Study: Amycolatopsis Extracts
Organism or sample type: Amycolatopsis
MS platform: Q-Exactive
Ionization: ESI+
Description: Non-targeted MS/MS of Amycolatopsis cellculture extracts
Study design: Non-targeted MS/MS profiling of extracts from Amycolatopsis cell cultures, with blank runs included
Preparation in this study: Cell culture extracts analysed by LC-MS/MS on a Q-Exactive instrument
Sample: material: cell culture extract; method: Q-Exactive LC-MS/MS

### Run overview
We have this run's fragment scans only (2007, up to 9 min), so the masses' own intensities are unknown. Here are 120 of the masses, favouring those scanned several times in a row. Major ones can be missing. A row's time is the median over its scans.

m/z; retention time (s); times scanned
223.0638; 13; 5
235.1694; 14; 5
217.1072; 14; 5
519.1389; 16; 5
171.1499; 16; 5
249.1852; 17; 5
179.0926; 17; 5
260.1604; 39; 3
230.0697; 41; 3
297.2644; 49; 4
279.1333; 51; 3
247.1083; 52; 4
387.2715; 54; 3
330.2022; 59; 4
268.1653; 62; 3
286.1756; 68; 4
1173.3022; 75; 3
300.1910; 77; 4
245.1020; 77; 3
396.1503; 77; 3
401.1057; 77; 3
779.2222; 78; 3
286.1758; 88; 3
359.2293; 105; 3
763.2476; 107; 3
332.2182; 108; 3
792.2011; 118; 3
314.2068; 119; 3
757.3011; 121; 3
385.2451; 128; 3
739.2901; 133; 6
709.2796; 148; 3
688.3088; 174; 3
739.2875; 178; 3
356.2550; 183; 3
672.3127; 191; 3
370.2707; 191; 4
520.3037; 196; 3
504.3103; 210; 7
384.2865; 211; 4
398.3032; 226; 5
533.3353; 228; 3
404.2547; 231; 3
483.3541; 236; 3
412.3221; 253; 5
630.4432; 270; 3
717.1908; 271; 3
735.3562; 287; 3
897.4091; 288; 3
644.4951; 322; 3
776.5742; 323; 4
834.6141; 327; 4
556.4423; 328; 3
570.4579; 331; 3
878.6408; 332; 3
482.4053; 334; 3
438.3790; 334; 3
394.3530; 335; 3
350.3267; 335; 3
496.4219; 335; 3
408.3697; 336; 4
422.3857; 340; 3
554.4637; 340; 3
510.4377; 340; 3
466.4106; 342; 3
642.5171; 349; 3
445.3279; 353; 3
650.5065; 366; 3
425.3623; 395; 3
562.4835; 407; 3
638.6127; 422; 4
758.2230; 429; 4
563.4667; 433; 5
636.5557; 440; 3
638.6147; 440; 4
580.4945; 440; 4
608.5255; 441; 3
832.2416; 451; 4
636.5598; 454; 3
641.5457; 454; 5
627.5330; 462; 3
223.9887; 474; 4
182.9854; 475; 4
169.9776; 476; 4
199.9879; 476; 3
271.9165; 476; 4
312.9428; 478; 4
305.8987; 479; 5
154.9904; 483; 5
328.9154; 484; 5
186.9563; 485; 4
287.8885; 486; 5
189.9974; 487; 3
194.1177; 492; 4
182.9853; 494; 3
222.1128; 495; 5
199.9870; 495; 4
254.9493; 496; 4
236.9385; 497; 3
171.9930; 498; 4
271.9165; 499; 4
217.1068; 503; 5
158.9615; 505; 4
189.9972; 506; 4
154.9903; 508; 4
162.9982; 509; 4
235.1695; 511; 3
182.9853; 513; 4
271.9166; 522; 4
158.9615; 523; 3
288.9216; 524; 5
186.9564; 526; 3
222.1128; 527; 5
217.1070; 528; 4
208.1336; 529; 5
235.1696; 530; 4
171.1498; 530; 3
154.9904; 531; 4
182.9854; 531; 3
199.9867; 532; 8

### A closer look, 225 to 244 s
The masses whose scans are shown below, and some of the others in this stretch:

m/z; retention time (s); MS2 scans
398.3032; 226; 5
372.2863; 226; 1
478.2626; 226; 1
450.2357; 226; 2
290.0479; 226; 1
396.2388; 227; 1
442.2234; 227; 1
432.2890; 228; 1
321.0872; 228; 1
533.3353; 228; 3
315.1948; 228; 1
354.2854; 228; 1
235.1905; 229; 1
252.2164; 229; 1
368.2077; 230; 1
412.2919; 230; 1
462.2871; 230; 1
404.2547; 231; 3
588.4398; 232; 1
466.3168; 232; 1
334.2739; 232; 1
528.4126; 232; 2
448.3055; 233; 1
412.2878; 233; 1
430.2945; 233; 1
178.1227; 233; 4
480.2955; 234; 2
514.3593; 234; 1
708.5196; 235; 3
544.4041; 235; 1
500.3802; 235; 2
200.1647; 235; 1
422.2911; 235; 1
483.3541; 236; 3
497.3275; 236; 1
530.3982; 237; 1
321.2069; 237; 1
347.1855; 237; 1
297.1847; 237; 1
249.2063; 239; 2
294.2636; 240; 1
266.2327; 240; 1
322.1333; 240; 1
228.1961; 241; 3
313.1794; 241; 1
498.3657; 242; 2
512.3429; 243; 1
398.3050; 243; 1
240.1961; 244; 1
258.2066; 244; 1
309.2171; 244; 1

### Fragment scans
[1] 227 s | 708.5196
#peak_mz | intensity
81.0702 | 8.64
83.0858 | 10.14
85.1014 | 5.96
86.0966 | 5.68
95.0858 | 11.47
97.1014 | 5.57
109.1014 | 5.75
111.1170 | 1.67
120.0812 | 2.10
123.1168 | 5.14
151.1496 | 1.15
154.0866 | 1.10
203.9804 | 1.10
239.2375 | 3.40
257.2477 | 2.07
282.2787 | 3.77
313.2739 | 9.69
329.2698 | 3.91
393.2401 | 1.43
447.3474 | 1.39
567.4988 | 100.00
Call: Composition C37H75NO9P+; not identified further. Class: Glycerophospholipids.
Annotated peaks: 81.0702 = C6H9+ | 83.0858 = C6H11+ | 85.1014 = C6H13+ | 86.0966 = C5H12N+ | 95.0858 = C7H11+ | 97.1014 = C7H13+ | 109.1014 = C8H13+ | 123.1168 = C9H15+ | 313.2739 = C19H37O3+ | 567.4988 = C35H67O5+

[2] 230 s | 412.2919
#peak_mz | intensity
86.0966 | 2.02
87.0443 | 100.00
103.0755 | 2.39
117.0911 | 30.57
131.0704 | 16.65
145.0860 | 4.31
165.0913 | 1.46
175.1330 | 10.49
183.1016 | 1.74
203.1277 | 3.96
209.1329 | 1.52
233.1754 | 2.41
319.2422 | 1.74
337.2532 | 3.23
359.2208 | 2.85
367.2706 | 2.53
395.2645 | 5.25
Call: Likely formula C19H38O8 ([M+NH4]+, ion C19H42NO8+).
Annotated peaks: 87.0443 = C4H7O2+ | 117.0911 = C6H13O2+ | 131.0704 = C6H11O3+ | 145.0860 = C7H13O3+ | 175.1330 = C9H19O3+ | 395.2645 = C19H39O8+ (NH3 lost)
Candidates for C19H38O8 [M+NH4]+, with the chance of each: CC(O)COC(C)COC(C)COC(C)COC(C)COC(C)COC=O (in silico): 14% | CC(COC(C)COC(C)COC(C)COC(C)COC(C)CO)OC=O (in silico): 6% | none of these: 80%

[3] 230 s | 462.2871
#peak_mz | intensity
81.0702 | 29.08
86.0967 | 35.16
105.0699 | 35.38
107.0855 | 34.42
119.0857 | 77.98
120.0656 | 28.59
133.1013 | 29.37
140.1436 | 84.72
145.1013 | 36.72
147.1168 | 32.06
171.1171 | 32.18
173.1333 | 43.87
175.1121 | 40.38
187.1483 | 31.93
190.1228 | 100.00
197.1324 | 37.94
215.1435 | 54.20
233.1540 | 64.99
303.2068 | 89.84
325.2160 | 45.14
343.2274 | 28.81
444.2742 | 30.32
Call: Small ions: 173.1333 C13H17+, 171.1171 C13H15+, 147.1168 C11H15+, 145.1013 C11H13+, 140.1436 C9H18N+, 133.1013 C10H13+, 120.0656 C4H10NO3+, 119.0857 C9H11+, 107.0855 C8H11+, 105.0699 C8H9+, 86.0967 C5H12N+, 81.0702 C6H9+. Possible markers: 86.0967 (leucine or isoleucine immonium).

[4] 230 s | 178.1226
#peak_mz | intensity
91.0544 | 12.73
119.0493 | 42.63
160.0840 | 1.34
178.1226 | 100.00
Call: Composition C11H16NO+; not identified further.
Annotated peaks: 91.0544 = C7H7+ (C4H9NO lost) | 119.0493 = C8H7O+ (C3H9N lost) | 178.1226 = precursor

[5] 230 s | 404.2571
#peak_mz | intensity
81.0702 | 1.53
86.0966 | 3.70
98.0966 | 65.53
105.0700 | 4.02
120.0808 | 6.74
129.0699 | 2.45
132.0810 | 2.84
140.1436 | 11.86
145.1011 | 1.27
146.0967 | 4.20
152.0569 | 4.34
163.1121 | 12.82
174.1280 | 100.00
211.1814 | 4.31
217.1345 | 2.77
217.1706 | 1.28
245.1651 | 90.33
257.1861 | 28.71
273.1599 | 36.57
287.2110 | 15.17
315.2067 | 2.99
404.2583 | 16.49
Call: Small ions: 174.1280 C12H16N+, 163.1121 C11H15O+, 140.1436 C9H18N+, 120.0808 C8H10N+, 98.0966 C6H12N+.

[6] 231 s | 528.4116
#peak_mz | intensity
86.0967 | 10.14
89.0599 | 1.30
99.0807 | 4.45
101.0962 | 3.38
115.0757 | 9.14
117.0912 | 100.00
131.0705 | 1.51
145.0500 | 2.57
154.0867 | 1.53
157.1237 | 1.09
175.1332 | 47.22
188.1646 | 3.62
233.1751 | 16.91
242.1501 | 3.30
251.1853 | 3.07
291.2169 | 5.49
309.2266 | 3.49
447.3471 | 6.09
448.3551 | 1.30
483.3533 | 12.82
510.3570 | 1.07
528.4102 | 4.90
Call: Likely formula C26H54O9 ([M+NH4]+, ion C26H58NO9+). Class: Organooxygen compounds.
Annotated peaks: 99.0807 = C6H11O+ | 115.0757 = C6H11O2+ | 117.0912 = C6H13O2+ | 175.1332 = C9H19O3+ | 233.1751 = C12H25O4+ | 483.3533 = C24H51O9+ (C2H7N lost) | 528.4102 = precursor
Candidates for C26H54O9 [M+NH4]+, with the chance of each: CCOCC(C)OCC(C)OCC(C)OCC(C)OCC(C)OCC(C)OCC(C)OCC(C)O: 24% | CCOC(C)COC(C)COC(C)COC(C)COC(C)COC(C)COC(C)COC(C)CO: 15% | none of these: 61%

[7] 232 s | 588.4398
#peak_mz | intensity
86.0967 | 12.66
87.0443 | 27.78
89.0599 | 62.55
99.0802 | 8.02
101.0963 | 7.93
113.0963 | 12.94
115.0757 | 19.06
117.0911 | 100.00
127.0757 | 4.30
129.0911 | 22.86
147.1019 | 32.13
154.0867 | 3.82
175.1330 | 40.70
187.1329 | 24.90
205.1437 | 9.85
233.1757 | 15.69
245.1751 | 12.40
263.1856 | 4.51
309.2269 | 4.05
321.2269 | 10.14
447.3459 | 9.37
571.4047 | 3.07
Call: Formula candidates: C32H63NO6P+ 0.54. Assuming C32H63NO6P+: fragment formulas: 187.1329 C10H19O3+, 175.1330 C9H19O3+, 147.1019 C7H15O3+, 129.0911 C7H13O2+, 127.0757 C7H11O2+, 117.0911 C6H13O2+, 115.0757 C6H11O2+, 113.0963 C7H13O+, 101.0963 C6H13O+, 99.0802 C6H11O+, 87.0443 C4H7O2+, 86.0967 C5H12N+.

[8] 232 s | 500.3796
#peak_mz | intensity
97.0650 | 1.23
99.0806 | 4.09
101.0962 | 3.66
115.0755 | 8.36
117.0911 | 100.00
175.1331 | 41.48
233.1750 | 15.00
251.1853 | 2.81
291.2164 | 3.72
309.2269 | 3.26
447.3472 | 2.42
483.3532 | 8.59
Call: [M+NH4]+ of C24H50O9, probably PPG (8), CC(O)COC(C)COC(C)COC(C)COC(C)COC(C)COC(C)COC(C)CO. Class: Organooxygen compounds.
Annotated peaks: 99.0806 = C6H11O+ | 115.0755 = C6H11O2+ | 117.0911 = C6H13O2+ | 175.1331 = C9H19O3+ | 233.1750 = C12H25O4+ | 483.3532 = C24H51O9+ (NH3 lost)
Candidates for C24H50O9 [M+NH4]+, with the chance of each: PPG (8), CC(O)COC(C)COC(C)COC(C)COC(C)COC(C)COC(C)COC(C)CO: 77% | OCCCOCCCOCCCOCCCOCCCOCCCOCCCOCCCO: 5% | CC(O)COC(C)COC(C)COC(C)COCC(C)OCC(C)OCC(C)OCC(C)O: 4% | none of these: 14%

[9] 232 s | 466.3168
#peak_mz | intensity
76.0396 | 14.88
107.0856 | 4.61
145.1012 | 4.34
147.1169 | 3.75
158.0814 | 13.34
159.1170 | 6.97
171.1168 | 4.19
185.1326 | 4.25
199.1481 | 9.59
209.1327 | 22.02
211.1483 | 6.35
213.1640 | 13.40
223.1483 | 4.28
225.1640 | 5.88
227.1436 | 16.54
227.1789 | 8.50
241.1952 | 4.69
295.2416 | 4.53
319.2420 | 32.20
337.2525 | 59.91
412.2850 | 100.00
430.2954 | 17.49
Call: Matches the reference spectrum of glycocholic acid. Formula C26H43NO6, ion [M+H]+, structure CC(CCC(O)=NCC(=O)O)C1CCC2C3C(O)CC4CC(O)CCC4(C)C3CC(O)C12C. Class: Steroids and steroid derivatives.
Annotated peaks: 76.0396 = C2H6NO2+ | 107.0856 = C8H11+ | 145.1012 = C11H13+ | 147.1169 = C11H15+ | 158.0814 = C7H12NO3+ from *C(C)CCC(O)=NCC(=O)O | 159.1170 = C12H15+ | 171.1168 = C13H15+ | 185.1326 = C14H17+ | 199.1481 = C15H19+ | 209.1327 = C16H17+ | 211.1483 = C16H19+ | 213.1640 = C16H21+ | 223.1483 = C17H19+ | 225.1640 = C17H21+ | 227.1436 = C16H19O+ | 227.1789 = C17H23+ | 241.1952 = C18H25+ | 319.2420 = C24H31+ | 337.2525 = C24H33O+ | 412.2850 = C26H38NO3+ (3 H2O lost) | 430.2954 = C26H40NO4+ (2 H2O lost)

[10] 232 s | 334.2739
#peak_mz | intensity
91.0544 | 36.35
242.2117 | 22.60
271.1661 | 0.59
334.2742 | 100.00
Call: Likely formula C21H36NO2 ([M]+, ion C21H36NO2+). Class: Benzene and substituted derivatives.
Annotated peaks: 91.0544 = C7H7+ | 242.2117 = C14H28NO2+ (C7H8 lost) | 334.2742 = precursor
Candidates for C21H36NO2 [M]+, with the chance of each: C[N+](C)(CCCCCCCCCCCC(=O)O)Cc1ccccc1 (in silico): 19% | benzyl-(2-decoxy-2-oxoethyl)-dimethylazanium, CCCCCCCCCCOC(=O)C[N+](C)(C)Cc1ccccc1: 5% | none of these: 76%

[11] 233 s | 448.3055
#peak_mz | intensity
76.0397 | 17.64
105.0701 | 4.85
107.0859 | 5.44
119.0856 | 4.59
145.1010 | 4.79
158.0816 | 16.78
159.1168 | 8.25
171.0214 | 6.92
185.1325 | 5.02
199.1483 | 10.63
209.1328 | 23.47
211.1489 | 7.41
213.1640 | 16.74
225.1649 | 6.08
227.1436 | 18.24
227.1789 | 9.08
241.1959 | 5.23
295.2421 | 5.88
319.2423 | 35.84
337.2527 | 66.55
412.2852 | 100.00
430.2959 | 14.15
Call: Comes out with scan 9, and together they fit one molecule, C26H43NO6, as [M+H]+ there and [M+H-H2O]+ here. Putatively glycocholic acid (C26H43NO6, [M+H-H2O]+): C(=O)(O)CN=C(O)CCC(C)C1CCC2C3C(O)CC4CC(O)CCC4(C)C3CC(O)C12C. Compound class: Steroids and steroid derivatives.
Annotated peaks: 76.0397 = C2H6NO2+ | 105.0701 = C8H9+ | 107.0859 = C8H11+ | 119.0856 = C9H11+ | 145.1010 = C11H13+ | 158.0816 = C7H12NO3+ from *C(C)CCC(O)=NCC(=O)O | 159.1168 = C12H15+ | 185.1325 = C14H17+ | 199.1483 = C15H19+ | 209.1328 = C16H17+ | 211.1489 = C16H19+ | 213.1640 = C16H21+ | 225.1649 = C17H21+ | 227.1436 = C16H19O+ | 227.1789 = C17H23+ | 241.1959 = C18H25+ | 295.2421 = C22H31+ | 319.2423 = C24H31+ | 337.2527 = C24H33O+ | 412.2852 = C26H38NO3+ (2 H2O lost) | 430.2959 = C26H40NO4+ (H2O lost)

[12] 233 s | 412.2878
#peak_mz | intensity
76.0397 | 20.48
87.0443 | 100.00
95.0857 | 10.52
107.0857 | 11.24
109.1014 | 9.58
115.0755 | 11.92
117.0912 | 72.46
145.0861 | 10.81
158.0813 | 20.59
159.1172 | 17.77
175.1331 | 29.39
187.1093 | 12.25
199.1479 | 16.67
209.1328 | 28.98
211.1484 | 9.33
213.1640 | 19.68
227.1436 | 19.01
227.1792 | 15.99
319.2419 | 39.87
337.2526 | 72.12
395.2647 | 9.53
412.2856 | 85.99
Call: Tentative composition C26H38NO3+. May be an in-source fragment.
Annotated peaks: 76.0397 = C2H6NO2+ | 87.0443 = C4H7O2+ | 95.0857 = C7H11+ | 107.0857 = C8H11+ | 109.1014 = C8H13+ | 115.0755 = C6H11O2+ | 117.0912 = C6H13O2+ | 145.0861 = C7H13O3+ | 158.0813 = C7H12NO3+ | 159.1172 = C12H15+ | 175.1331 = C9H19O3+ | 199.1479 = C15H19+ | 209.1328 = C16H17+ | 211.1484 = C16H19+ | 213.1640 = C16H21+ | 227.1436 = C16H19O+ | 227.1792 = C17H23+ | 319.2419 = C24H31+ (C2H7NO3 lost) | 337.2526 = C24H33O+ (C2H5NO2 lost) | 412.2856 = precursor

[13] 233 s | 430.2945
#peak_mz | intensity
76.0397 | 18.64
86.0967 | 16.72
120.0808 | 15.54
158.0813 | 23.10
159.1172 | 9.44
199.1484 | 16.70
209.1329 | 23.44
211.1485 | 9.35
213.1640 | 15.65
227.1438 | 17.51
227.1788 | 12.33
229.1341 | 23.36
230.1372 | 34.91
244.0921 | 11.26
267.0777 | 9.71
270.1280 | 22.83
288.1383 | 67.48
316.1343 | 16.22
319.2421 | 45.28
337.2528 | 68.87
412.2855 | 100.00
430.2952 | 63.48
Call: Appears at about the same time as scan 9, and together they fit one molecule, C26H43NO6, as [M+H]+ there and [M+H-2H2O]+ here. That would make the ion C26H40NO4+.
Annotated peaks: 76.0397 = C2H6NO2+ | 86.0967 = C5H12N+ | 120.0808 = C8H10N+ | 158.0813 = C7H12NO3+ | 159.1172 = C12H15+ | 199.1484 = C15H19+ | 209.1329 = C16H17+ | 211.1485 = C16H19+ | 213.1640 = C16H21+ | 227.1438 = C16H19O+ | 227.1788 = C17H23+ | 319.2421 = C24H31+ | 337.2528 = C24H33O+ (C2H7NO3 lost) | 412.2855 = C26H38NO3+ (H2O lost) | 430.2952 = precursor

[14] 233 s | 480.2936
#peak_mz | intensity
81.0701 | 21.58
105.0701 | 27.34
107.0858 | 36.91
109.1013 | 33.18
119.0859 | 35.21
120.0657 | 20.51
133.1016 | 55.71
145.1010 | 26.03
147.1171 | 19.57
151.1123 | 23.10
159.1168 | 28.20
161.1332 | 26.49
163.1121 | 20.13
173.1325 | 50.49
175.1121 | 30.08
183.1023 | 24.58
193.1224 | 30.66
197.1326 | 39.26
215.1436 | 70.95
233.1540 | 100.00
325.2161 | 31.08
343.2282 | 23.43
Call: Tentative composition C26H42NO7+.
Annotated peaks: 81.0701 = C6H9+ | 105.0701 = C8H9+ | 107.0858 = C8H11+ | 109.1013 = C8H13+ | 119.0859 = C9H11+ | 133.1016 = C10H13+ | 145.1010 = C11H13+ | 147.1171 = C11H15+ | 151.1123 = C10H15O+ | 159.1168 = C12H15+ | 161.1332 = C12H17+ | 163.1121 = C11H15O+ | 173.1325 = C13H17+ | 175.1121 = C12H15O+ | 183.1023 = C10H15O3+ | 193.1224 = C12H17O2+ | 197.1326 = C15H17+ | 215.1436 = C15H19O+ | 233.1540 = C15H21O2+ | 343.2282 = C22H31O3+

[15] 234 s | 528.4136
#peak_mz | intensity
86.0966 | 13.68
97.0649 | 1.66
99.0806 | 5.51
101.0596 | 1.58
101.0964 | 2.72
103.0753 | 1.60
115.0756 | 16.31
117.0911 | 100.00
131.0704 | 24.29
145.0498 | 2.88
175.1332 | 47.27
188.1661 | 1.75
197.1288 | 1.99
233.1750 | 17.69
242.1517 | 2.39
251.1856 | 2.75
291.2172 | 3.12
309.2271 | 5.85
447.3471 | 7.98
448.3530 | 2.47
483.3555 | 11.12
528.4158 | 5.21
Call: Likely formula C26H54O9 ([M+NH4]+, ion C26H58NO9+). Class: Organooxygen compounds.
Annotated peaks: 99.0806 = C6H11O+ | 115.0756 = C6H11O2+ | 117.0911 = C6H13O2+ | 131.0704 = C6H11O3+ | 175.1332 = C9H19O3+ | 233.1750 = C12H25O4+ | 309.2271 = C15H33O6+ | 483.3555 = C24H51O9+ (C2H7N lost) | 528.4158 = precursor
Candidates for C26H54O9 [M+NH4]+, with the chance of each: CCOCC(C)OCC(C)OCC(C)OCC(C)OCC(C)OCC(C)OCC(C)OCC(C)O: 24% | CCOC(C)COC(C)COC(C)COC(C)COC(C)COC(C)COC(C)COC(C)CO: 15% | none of these: 61%

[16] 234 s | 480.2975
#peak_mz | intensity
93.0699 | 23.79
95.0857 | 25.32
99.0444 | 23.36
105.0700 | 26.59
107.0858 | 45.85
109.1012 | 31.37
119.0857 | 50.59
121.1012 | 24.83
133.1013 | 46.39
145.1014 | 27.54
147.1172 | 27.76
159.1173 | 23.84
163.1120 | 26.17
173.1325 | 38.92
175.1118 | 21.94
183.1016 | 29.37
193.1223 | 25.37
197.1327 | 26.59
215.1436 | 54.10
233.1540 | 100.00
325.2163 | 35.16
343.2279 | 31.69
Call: Tentative composition C26H42NO7+.
Annotated peaks: 93.0699 = C7H9+ | 95.0857 = C7H11+ | 99.0444 = C5H7O2+ | 105.0700 = C8H9+ | 107.0858 = C8H11+ | 109.1012 = C8H13+ | 119.0857 = C9H11+ | 121.1012 = C9H13+ | 133.1013 = C10H13+ | 145.1014 = C11H13+ | 147.1172 = C11H15+ | 159.1173 = C12H15+ | 163.1120 = C11H15O+ | 173.1325 = C13H17+ | 175.1118 = C12H15O+ | 183.1016 = C10H15O3+ | 193.1223 = C12H17O2+ | 197.1327 = C15H17+ | 215.1436 = C15H19O+ | 233.1540 = C15H21O2+ | 343.2279 = C22H31O3+

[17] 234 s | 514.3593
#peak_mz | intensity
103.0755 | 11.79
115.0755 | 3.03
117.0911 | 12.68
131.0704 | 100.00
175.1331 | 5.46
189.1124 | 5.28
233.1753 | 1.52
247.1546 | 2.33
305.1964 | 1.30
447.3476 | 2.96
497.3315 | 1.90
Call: Likely formula C24H48O10 ([M+NH4]+, ion C24H52NO10+). Class: Organooxygen compounds.
Annotated peaks: 103.0755 = C5H11O2+ | 117.0911 = C6H13O2+ | 131.0704 = C6H11O3+ | 175.1331 = C9H19O3+ | 189.1124 = C9H17O4+
Candidates for C24H48O10 [M+NH4]+, with the chance of each: CC(O)COC(C)COC(C)COC(C)COC(C)COC(C)COC(C)COC(C)C(=O)O (in silico): 13% | CC(O)COC(C)COC(C)COC(C)COC(C)COC(C)COC(C)COCCC(=O)O: 10% | CC(O)COC(C)COC(C)COC(C)C(=O)OC(C)COC(C)COC(C)COC(C)CO: 4% | none of these: 73%

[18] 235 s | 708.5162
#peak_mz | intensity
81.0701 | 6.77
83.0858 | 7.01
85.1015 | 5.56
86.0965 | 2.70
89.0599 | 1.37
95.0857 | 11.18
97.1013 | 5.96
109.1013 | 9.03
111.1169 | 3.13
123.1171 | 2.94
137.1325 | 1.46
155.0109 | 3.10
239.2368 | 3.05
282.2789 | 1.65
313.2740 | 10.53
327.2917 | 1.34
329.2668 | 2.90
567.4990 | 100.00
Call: Composition C37H75NO9P+; not identified further. Class: Glycerophospholipids.
Annotated peaks: 81.0701 = C6H9+ | 83.0858 = C6H11+ | 85.1015 = C6H13+ | 95.0857 = C7H11+ | 97.1013 = C7H13+ | 109.1013 = C8H13+ | 313.2740 = C19H37O3+ | 567.4990 = C35H67O5+

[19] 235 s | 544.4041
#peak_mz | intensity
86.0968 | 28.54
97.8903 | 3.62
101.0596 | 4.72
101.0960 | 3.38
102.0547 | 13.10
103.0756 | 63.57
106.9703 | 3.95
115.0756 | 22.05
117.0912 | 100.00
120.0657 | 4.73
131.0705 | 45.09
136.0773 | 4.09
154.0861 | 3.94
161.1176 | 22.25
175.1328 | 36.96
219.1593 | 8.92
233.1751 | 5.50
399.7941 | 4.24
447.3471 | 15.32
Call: Composition C26H58NO10+; not identified further.
Annotated peaks: 101.0596 = C5H9O2+ | 103.0756 = C5H11O2+ | 115.0756 = C6H11O2+ | 117.0912 = C6H13O2+ | 131.0705 = C6H11O3+ | 161.1176 = C8H17O3+ | 175.1328 = C9H19O3+ | 219.1593 = C11H23O4+ | 233.1751 = C12H25O4+

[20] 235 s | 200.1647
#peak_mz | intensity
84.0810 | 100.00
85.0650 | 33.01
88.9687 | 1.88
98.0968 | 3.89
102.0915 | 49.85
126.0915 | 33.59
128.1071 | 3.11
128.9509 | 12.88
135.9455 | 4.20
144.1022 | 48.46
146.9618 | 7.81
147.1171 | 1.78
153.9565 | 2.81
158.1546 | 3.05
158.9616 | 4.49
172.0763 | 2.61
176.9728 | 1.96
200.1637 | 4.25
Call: Composition C11H22NO2+; not identified further.
Annotated peaks: 84.0810 = C5H10N+ | 85.0650 = C5H9O+ | 102.0915 = C5H12NO+ (C6H10O lost) | 126.0915 = C7H12NO+ (C4H10O lost) | 144.1022 = C7H14NO2+ (C4H8 lost) | 200.1637 = precursor

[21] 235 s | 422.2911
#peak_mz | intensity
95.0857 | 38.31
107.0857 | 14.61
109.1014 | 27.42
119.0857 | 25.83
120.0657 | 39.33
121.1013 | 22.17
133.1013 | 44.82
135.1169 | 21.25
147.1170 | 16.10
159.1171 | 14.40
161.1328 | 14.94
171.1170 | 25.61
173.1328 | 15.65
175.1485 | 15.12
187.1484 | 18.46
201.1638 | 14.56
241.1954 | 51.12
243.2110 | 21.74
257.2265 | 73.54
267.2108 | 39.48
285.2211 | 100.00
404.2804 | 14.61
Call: Composition C24H40NO5+; not identified further.
Annotated peaks: 95.0857 = C7H11+ | 107.0857 = C8H11+ | 109.1014 = C8H13+ | 119.0857 = C9H11+ | 121.1013 = C9H13+ | 133.1013 = C10H13+ | 135.1169 = C10H15+ | 147.1170 = C11H15+ | 159.1171 = C12H15+ | 161.1328 = C12H17+ | 171.1170 = C13H15+ | 173.1328 = C13H17+ | 175.1485 = C13H19+ | 187.1484 = C14H19+ | 201.1638 = C15H21+ | 241.1954 = C18H25+ | 243.2110 = C18H27+ | 257.2265 = C19H29+ | 285.2211 = C20H29O+ | 404.2804 = C24H38NO4+ (H2O lost)

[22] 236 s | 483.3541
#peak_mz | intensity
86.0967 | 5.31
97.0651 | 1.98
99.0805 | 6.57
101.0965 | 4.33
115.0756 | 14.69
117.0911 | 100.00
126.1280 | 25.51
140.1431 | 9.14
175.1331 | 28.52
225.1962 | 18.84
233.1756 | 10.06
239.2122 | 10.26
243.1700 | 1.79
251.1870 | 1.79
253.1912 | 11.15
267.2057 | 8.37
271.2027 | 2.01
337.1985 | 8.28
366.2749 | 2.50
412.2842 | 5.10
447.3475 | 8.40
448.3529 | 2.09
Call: Elutes with scan 8, and together they fit one molecule, C24H50O9, as [M+NH4]+ there and [M+H]+ here. So this ion is probably C24H51O9+.
Annotated peaks: 99.0805 = C6H11O+ | 101.0965 = C6H13O+ | 115.0756 = C6H11O2+ | 117.0911 = C6H13O2+ | 175.1331 = C9H19O3+ | 233.1756 = C12H25O4+

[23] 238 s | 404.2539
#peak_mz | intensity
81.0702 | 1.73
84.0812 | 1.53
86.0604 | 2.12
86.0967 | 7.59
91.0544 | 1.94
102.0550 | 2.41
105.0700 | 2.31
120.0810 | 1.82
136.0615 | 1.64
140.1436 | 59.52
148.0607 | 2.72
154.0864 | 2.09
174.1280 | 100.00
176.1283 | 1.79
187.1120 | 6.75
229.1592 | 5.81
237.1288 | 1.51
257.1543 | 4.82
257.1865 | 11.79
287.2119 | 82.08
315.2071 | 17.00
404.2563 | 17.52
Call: Small ions: 174.1280 C12H16N+, 140.1436 C9H18N+, 86.0967 C5H12N+. Formula candidates: C22H34N3O4+ 0.29.

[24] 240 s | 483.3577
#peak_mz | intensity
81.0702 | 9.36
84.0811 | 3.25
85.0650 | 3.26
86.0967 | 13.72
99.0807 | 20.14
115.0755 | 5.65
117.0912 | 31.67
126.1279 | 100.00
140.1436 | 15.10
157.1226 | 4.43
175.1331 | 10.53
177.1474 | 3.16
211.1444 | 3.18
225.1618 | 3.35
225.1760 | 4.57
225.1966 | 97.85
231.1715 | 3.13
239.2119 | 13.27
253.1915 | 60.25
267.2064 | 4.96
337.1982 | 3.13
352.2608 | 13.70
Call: Appears at about the same time as scan 8, and together they fit one molecule, C24H50O9, as [M+NH4]+ there and [M+H]+ here. From this scan alone: Tentative composition C30H47N2O3+.
Annotated peaks: 81.0702 = C6H9+ | 86.0967 = C5H12N+ | 99.0807 = C6H11O+ | 115.0755 = C6H11O2+ | 117.0912 = C6H13O2+ | 126.1279 = C8H16N+ | 140.1436 = C9H18N+ | 157.1226 = C9H17O2+ | 175.1331 = C9H19O3+ | 225.1966 = C13H25N2O+ | 239.2119 = C14H27N2O+ | 253.1915 = C14H25N2O2+ | 267.2064 = C15H27N2O2+

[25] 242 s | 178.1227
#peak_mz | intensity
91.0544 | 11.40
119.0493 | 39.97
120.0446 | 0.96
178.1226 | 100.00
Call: Composition C11H16NO+; not identified further.
Annotated peaks: 91.0544 = C7H7+ (C4H9NO lost) | 119.0493 = C8H7O+ (C3H9N lost) | 178.1226 = precursor

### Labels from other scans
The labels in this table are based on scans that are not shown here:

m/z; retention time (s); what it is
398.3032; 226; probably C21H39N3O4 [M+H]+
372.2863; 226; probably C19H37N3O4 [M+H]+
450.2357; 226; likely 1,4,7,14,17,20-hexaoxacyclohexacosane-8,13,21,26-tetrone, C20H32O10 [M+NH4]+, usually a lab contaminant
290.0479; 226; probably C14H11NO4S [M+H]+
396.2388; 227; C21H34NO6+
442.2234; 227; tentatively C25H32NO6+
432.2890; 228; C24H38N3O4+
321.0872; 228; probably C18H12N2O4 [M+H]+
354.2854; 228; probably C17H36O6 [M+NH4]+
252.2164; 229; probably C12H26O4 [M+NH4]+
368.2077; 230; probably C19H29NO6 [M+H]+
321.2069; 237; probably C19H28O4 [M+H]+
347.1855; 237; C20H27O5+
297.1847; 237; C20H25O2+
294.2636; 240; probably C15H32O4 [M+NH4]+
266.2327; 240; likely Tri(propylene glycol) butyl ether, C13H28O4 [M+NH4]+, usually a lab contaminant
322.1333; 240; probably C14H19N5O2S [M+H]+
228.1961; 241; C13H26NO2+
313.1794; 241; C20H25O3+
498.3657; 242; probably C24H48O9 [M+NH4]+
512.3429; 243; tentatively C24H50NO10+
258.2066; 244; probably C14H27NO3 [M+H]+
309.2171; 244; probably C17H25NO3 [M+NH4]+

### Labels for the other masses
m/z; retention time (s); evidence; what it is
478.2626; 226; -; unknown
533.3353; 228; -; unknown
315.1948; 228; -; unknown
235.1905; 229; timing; probably [M+H]+ of the molecule that gives 252.2164 (C12H26O4)
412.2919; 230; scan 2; probably C19H38O8 [M+NH4]+
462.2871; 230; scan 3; unknown
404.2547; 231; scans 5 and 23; unknown
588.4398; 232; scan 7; unknown
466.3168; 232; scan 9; putatively glycocholic acid, C26H43NO6 [M+H]+
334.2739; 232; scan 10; probably C21H36NO2 [M]+
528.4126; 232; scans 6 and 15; probably C26H54O9 [M+NH4]+
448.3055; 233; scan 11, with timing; probably [M+H-H2O]+ of the molecule that gives 466.3168 (putatively glycocholic acid)
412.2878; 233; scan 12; tentatively C26H38NO3+
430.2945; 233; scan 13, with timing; probably [M+H-2H2O]+ of the molecule that gives 466.3168 (putatively glycocholic acid)
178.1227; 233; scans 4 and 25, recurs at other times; C11H16NO+ (perhaps background, or a peak's tail)
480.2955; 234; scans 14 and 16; tentatively C26H42NO7+
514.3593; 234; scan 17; probably C24H48O10 [M+NH4]+
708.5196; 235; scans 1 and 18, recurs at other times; C37H75NO9P+ (perhaps background, or a peak's tail)
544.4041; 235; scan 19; C26H58NO10+
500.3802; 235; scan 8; likely PPG (8), C24H50O9 [M+NH4]+, usually a lab contaminant
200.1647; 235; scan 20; C11H22NO2+
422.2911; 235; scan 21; C24H40NO5+
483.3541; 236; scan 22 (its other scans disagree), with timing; probably [M+H]+ of the molecule that gives 500.3802 (likely PPG (8)), usually a lab contaminant
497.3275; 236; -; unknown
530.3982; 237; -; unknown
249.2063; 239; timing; probably [M+H]+ of the molecule that gives 266.2327 (likely Tri(propylene glycol) butyl ether), usually a lab contaminant
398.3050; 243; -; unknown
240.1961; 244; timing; probably [M+H-H2O]+ of the molecule that gives 258.2066 (C14H27NO3)

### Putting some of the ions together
- At 229 s, 2 masses probably come from one molecule, C12H26O4: 252.2164 [M+NH4]+ and 235.1905 [M+H]+.
- At 232 s, 3 masses probably come from one molecule, putatively glycocholic acid (C26H43NO6): 466.3168 [M+H]+, 448.3055 [M+H-H2O]+ and 430.2945 [M+H-2H2O]+.
- At 235 s, 2 masses probably come from one molecule, likely PPG (8) (C24H50O9), usually a lab contaminant: 500.3802 [M+NH4]+ and 483.3541 [M+H]+.
- At 240 s, 2 masses probably come from one molecule, likely Tri(propylene glycol) butyl ether (C13H28O4), usually a lab contaminant: 266.2327 [M+NH4]+ and 249.2063 [M+H]+.
- At 244 s, 2 masses probably come from one molecule, C14H27NO3: 258.2066 [M+H]+ and 240.1961 [M+H-H2O]+.